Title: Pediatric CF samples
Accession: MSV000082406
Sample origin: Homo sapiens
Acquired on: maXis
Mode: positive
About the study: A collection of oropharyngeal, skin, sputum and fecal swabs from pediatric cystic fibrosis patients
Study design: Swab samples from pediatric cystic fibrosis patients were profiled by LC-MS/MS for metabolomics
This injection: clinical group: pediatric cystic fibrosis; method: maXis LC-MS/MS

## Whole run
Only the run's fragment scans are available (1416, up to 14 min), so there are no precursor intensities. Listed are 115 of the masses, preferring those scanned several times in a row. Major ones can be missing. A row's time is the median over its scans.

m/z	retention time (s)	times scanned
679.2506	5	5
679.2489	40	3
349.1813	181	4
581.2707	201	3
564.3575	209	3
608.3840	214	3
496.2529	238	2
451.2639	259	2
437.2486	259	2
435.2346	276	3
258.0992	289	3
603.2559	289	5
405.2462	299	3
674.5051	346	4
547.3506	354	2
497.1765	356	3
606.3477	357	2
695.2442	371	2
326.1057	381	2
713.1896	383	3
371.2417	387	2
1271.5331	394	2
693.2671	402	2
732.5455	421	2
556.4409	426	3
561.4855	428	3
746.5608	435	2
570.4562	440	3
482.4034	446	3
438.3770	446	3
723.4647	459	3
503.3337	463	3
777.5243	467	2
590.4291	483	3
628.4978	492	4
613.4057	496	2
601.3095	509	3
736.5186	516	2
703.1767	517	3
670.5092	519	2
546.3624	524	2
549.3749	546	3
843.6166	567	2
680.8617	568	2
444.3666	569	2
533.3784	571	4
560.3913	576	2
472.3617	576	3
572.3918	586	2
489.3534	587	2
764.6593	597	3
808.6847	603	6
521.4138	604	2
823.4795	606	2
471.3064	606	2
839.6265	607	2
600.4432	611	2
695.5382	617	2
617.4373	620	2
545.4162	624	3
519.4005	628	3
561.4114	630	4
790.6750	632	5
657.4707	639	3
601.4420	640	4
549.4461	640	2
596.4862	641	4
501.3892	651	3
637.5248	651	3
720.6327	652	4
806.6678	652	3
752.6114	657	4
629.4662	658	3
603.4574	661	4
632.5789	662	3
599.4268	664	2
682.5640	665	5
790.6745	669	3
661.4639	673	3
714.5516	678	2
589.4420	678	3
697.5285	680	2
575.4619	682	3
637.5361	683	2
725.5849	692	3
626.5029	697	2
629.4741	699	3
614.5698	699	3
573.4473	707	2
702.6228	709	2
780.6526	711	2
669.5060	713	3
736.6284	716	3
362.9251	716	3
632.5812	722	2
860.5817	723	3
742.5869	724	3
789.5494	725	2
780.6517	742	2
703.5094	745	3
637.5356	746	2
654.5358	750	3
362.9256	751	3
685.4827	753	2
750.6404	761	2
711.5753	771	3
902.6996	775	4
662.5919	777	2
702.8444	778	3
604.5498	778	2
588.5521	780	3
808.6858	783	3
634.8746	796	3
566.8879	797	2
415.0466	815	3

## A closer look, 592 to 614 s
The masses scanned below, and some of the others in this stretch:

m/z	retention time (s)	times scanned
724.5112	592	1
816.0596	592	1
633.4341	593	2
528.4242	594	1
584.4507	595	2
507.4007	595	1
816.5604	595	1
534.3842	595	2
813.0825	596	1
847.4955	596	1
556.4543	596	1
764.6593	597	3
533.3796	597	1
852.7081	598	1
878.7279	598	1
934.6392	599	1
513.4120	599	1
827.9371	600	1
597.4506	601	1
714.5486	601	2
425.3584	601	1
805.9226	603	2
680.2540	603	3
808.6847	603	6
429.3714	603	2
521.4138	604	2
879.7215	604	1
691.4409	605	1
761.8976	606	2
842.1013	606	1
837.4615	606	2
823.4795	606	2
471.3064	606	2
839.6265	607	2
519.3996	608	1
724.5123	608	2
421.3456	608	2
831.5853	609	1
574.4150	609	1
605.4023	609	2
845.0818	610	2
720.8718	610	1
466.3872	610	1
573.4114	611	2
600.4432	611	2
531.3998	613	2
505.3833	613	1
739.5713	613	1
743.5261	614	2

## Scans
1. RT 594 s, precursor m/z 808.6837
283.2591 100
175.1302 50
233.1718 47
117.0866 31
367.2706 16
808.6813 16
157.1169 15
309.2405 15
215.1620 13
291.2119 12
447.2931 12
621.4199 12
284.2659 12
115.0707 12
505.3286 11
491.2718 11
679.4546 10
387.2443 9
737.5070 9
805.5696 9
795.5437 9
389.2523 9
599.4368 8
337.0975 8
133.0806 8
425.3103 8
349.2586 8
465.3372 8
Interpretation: Tentative composition C45H94NO10+. This scan alone may not settle the call. Much of the strong signal is not assigned to this ion.

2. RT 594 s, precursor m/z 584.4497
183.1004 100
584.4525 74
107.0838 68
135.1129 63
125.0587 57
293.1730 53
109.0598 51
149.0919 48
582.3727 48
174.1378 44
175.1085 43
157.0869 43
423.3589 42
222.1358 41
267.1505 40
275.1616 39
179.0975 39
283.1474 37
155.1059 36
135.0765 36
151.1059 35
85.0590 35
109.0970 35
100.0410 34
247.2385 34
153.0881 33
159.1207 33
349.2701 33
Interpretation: Tentative composition C33H62NO7+. This scan alone may not settle the call.

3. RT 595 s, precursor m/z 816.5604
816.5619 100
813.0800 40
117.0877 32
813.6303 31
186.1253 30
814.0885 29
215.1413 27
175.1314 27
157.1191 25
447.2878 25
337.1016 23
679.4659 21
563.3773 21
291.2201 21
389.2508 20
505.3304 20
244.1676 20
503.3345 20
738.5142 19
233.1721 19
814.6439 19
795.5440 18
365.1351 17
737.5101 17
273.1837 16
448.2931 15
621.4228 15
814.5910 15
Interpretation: Neutral losses: C6H6 to 738.5142. Formula: undetermined. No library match.

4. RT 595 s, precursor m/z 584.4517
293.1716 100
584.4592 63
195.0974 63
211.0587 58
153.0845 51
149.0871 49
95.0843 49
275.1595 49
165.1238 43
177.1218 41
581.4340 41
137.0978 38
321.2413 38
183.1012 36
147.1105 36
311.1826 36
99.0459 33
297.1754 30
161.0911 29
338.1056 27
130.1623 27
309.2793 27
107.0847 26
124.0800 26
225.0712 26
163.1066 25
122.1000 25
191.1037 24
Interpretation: Tentative composition C33H62NO7+. This scan alone may not settle the call.

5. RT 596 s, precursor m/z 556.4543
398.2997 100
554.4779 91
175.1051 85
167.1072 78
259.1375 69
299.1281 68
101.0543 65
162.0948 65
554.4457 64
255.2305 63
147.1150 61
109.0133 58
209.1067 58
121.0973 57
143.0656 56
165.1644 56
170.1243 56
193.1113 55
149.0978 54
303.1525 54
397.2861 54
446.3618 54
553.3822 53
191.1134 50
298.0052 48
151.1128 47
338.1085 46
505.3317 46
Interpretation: Tentative composition C32H62NO6+.

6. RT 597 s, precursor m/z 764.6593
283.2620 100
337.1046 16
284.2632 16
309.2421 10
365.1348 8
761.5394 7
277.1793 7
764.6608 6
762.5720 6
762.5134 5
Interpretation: Tentative composition C43H90NO9+. This scan alone may not settle the call. Confidence 0.72.
Ranked candidates for C43H86O9 [M+NH4]+: CCCCCCCCCCCCCCCC(=O)OCCOCCOCCOCCOCCOCCOCCOCCCCCCCCCCCCC: 34%; other: 66%
Assigned peaks: m/z 277.1793 C17H25O3+; m/z 283.2620 C18H35O2+; m/z 309.2421 C19H33O3+; m/z 764.6608 precursor

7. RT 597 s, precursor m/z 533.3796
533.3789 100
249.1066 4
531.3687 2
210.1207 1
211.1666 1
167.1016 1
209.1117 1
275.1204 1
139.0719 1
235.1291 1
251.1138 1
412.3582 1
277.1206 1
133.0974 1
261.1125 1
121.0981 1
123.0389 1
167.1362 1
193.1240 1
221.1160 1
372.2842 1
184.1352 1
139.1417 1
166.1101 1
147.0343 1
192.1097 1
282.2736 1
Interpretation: Tentative composition C30H54NaO6+. This ion alone may not settle the call.

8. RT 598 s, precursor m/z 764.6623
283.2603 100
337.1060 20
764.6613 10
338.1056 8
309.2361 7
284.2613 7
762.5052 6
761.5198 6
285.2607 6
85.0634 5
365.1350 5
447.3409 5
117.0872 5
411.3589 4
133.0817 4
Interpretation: Tentative composition C43H90NO9+. This scan alone may not settle the call. Much of the strong signal is not assigned to this ion.

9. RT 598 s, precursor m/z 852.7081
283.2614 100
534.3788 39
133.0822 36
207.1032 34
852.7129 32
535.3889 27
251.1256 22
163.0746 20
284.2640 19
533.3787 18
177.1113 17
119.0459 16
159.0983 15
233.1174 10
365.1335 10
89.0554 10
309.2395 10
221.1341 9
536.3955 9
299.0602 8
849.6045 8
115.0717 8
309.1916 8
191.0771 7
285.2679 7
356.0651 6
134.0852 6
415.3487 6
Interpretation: Tentative composition C54H94NO6+. This scan alone may not settle the call. Confidence 0.72.
Assigned peaks: m/z 163.0746 C10H11O2+; m/z 207.1032 C15H13N+•; m/z 233.1174 C14H17O3+; m/z 283.2614 C18H35O2+; m/z 534.3788 C31H52NO6+; m/z 536.3955 C31H54NO6+; m/z 852.7129 precursor

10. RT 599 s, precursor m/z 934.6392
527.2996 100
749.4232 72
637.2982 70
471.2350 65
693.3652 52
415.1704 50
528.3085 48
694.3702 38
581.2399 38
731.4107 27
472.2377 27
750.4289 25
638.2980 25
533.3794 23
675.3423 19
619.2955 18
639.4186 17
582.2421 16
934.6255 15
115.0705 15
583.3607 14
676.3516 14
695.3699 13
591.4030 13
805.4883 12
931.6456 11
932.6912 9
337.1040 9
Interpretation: Tentative composition C56H88NO10+. Confidence 0.48.
Assigned peaks: m/z 471.2350 C27H35O7+; m/z 527.2996 C31H43O7+; m/z 528.3085 C34H42NO4+; m/z 533.3794 C32H53O6+; m/z 583.3607 C35H51O7+; m/z 591.4030 C38H55O5+; m/z 637.2982 C36H45O10+; m/z 694.3702 C40H54O10+•; m/z 749.4232 C44H61O10+; m/z 805.4883 C48H69O10+

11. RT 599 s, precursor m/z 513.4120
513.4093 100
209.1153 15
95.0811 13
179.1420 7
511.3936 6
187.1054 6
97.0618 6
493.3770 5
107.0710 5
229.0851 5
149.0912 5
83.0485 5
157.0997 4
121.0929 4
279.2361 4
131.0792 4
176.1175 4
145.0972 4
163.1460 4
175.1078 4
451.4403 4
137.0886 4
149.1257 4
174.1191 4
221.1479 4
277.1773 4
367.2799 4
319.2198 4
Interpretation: Fragments with one fitting formula: 149.0912 C5H13N2O3+. Formula: undetermined. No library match.

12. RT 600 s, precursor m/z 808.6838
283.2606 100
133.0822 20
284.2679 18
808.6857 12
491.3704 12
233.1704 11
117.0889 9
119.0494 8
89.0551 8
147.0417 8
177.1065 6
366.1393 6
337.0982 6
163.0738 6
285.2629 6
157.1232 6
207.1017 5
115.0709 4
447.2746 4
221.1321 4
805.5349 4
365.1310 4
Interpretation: Tentative composition C45H94NO10+. This scan alone may not settle the call.

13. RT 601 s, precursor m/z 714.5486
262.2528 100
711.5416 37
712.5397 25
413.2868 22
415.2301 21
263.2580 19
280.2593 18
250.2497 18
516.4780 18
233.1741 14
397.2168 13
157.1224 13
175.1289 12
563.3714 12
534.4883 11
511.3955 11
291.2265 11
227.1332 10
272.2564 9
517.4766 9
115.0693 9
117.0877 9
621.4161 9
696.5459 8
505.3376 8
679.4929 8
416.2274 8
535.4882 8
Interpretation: Likely the lipid HexCer 34:2;O3 (C40H75NO9, [M+H]+). Confidence 0.75.
Assigned peaks: m/z 157.1224 C9H17O2+; m/z 233.1741 C12H25O4+; m/z 262.2528 C18H32N+; m/z 272.2564 C16H34NO2+; m/z 413.2868 C23H41O6+; m/z 415.2301 C21H35O8+; m/z 416.2274 C20H34NO8+; m/z 505.3376 C26H49O9+; m/z 511.3955 C30H55O6+; m/z 516.4780 C34H62NO2+; m/z 517.4766 C38H61+; m/z 534.4883 C34H64NO3+; m/z 535.4882 C38H63O+

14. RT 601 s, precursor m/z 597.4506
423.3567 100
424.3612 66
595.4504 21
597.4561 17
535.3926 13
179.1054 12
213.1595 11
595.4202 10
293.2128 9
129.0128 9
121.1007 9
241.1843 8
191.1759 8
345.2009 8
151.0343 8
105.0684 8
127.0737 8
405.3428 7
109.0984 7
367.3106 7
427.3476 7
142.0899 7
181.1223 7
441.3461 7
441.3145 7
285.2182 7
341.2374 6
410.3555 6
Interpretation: Tentative composition C38H61O5+. This scan alone may not settle the call. Much of the strong signal is not assigned to this ion.

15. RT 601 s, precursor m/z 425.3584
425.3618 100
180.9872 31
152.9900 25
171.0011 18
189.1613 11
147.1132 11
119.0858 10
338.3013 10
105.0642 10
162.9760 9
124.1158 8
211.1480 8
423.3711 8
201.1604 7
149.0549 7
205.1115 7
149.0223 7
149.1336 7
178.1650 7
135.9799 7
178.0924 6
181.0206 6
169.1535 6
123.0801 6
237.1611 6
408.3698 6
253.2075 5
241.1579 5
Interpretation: Fragments with one fitting formula: 123.0801 C8H11O+, 119.0858 C9H11+. Formula: undetermined. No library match.

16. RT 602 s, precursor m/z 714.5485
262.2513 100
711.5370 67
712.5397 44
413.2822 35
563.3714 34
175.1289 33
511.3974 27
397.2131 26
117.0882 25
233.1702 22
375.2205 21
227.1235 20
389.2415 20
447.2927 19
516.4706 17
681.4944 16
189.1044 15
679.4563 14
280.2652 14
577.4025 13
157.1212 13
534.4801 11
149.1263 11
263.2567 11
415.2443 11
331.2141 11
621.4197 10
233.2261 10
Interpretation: Ion C40H76NO9+, likely [M+H]+ of C40H75NO9; structure open.

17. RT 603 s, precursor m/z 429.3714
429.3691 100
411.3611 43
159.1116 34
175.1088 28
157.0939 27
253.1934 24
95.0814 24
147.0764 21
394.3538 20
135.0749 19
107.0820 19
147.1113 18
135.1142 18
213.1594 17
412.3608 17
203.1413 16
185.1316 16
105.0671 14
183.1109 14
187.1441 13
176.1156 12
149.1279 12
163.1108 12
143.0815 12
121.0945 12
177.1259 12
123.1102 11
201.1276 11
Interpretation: The ion is C29H49O2+. Much of the strong signal is not assigned to this ion.

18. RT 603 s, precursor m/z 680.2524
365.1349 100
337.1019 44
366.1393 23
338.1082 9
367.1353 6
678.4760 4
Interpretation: Candidate ion formulas, none certain: C30H43NNaO15+, score 0.08. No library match.

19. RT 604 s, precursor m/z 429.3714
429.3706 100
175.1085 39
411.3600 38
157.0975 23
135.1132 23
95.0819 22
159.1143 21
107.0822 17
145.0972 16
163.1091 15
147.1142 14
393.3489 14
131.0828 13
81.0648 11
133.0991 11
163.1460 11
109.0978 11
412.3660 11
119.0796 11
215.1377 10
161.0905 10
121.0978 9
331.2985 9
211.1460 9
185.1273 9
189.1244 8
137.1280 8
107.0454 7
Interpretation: The ion is C29H49O2+. This scan alone may not settle the call. Much of the strong signal is not assigned to this ion.

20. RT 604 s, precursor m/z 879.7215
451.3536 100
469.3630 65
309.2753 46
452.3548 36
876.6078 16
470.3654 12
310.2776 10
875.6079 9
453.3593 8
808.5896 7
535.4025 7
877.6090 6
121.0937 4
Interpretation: Tentative composition C58H96NaO4+. This scan alone may not settle the call. Confidence 0.73.
Assigned peaks: m/z 309.2753 C18H38NaO2+; m/z 469.3630 C29H50NaO3+

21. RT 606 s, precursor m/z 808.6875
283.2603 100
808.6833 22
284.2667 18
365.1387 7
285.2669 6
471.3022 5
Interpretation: Tentative composition C45H94NO10+. This scan alone may not settle the call. Much of the strong signal is not assigned to this ion.

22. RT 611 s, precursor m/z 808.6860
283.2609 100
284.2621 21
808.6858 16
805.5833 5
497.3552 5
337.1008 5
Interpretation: Likely CCCCCCCCCCCCCCCC(=O)OCCOCCOCCOCCOCCOCCOCCOCCOCCCCCCCCCCCCC or a close isomer (C45H90O10, [M+NH4]+). Confidence 0.71.
Assigned peaks: m/z 283.2609 C18H35O2+; m/z 808.6858 precursor

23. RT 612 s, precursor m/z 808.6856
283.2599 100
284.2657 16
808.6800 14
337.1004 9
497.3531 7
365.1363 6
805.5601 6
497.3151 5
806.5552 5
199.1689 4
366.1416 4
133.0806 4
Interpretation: Tentative composition C45H94NO10+. This scan alone may not settle the call. Much of the strong signal is not assigned to this ion.

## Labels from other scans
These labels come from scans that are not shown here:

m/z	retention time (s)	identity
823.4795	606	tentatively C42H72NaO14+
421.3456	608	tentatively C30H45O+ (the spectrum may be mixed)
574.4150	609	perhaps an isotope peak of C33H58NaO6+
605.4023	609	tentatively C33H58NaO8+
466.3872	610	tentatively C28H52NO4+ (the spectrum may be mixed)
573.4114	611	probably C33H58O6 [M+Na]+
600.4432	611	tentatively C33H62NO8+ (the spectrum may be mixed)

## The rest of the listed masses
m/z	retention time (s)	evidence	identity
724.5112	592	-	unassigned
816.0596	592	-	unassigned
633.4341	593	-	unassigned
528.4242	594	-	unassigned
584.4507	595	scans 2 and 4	tentatively C33H62NO7+
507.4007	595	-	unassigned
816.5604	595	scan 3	unassigned
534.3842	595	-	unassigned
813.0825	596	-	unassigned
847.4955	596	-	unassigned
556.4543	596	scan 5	tentatively C32H62NO6+
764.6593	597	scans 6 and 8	tentatively C43H90NO9+
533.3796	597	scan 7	tentatively C30H54NaO6+
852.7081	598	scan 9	tentatively C54H94NO6+
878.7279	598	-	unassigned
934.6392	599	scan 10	tentatively C56H88NO10+
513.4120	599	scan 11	unassigned
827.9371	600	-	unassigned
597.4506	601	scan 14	tentatively C38H61O5+ (the spectrum may be mixed)
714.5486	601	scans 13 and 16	likely HexCer 34:2;O3, C40H75NO9 [M+H]+
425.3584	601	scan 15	unassigned
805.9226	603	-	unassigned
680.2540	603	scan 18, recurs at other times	unassigned (perhaps background, or a peak's tail)
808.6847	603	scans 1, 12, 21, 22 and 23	likely CCCCCCCCCCCCCCCC(=O)OCCOCCOCCOCCOCCOCCOCCOCCOCCCCCCCCCCCCC or an isomer, C45H90O10 [M+NH4]+, usually a lab contaminant
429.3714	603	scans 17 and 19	probably C29H49O2+ (the spectrum may be mixed)
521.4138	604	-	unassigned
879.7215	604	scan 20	tentatively C58H96NaO4+
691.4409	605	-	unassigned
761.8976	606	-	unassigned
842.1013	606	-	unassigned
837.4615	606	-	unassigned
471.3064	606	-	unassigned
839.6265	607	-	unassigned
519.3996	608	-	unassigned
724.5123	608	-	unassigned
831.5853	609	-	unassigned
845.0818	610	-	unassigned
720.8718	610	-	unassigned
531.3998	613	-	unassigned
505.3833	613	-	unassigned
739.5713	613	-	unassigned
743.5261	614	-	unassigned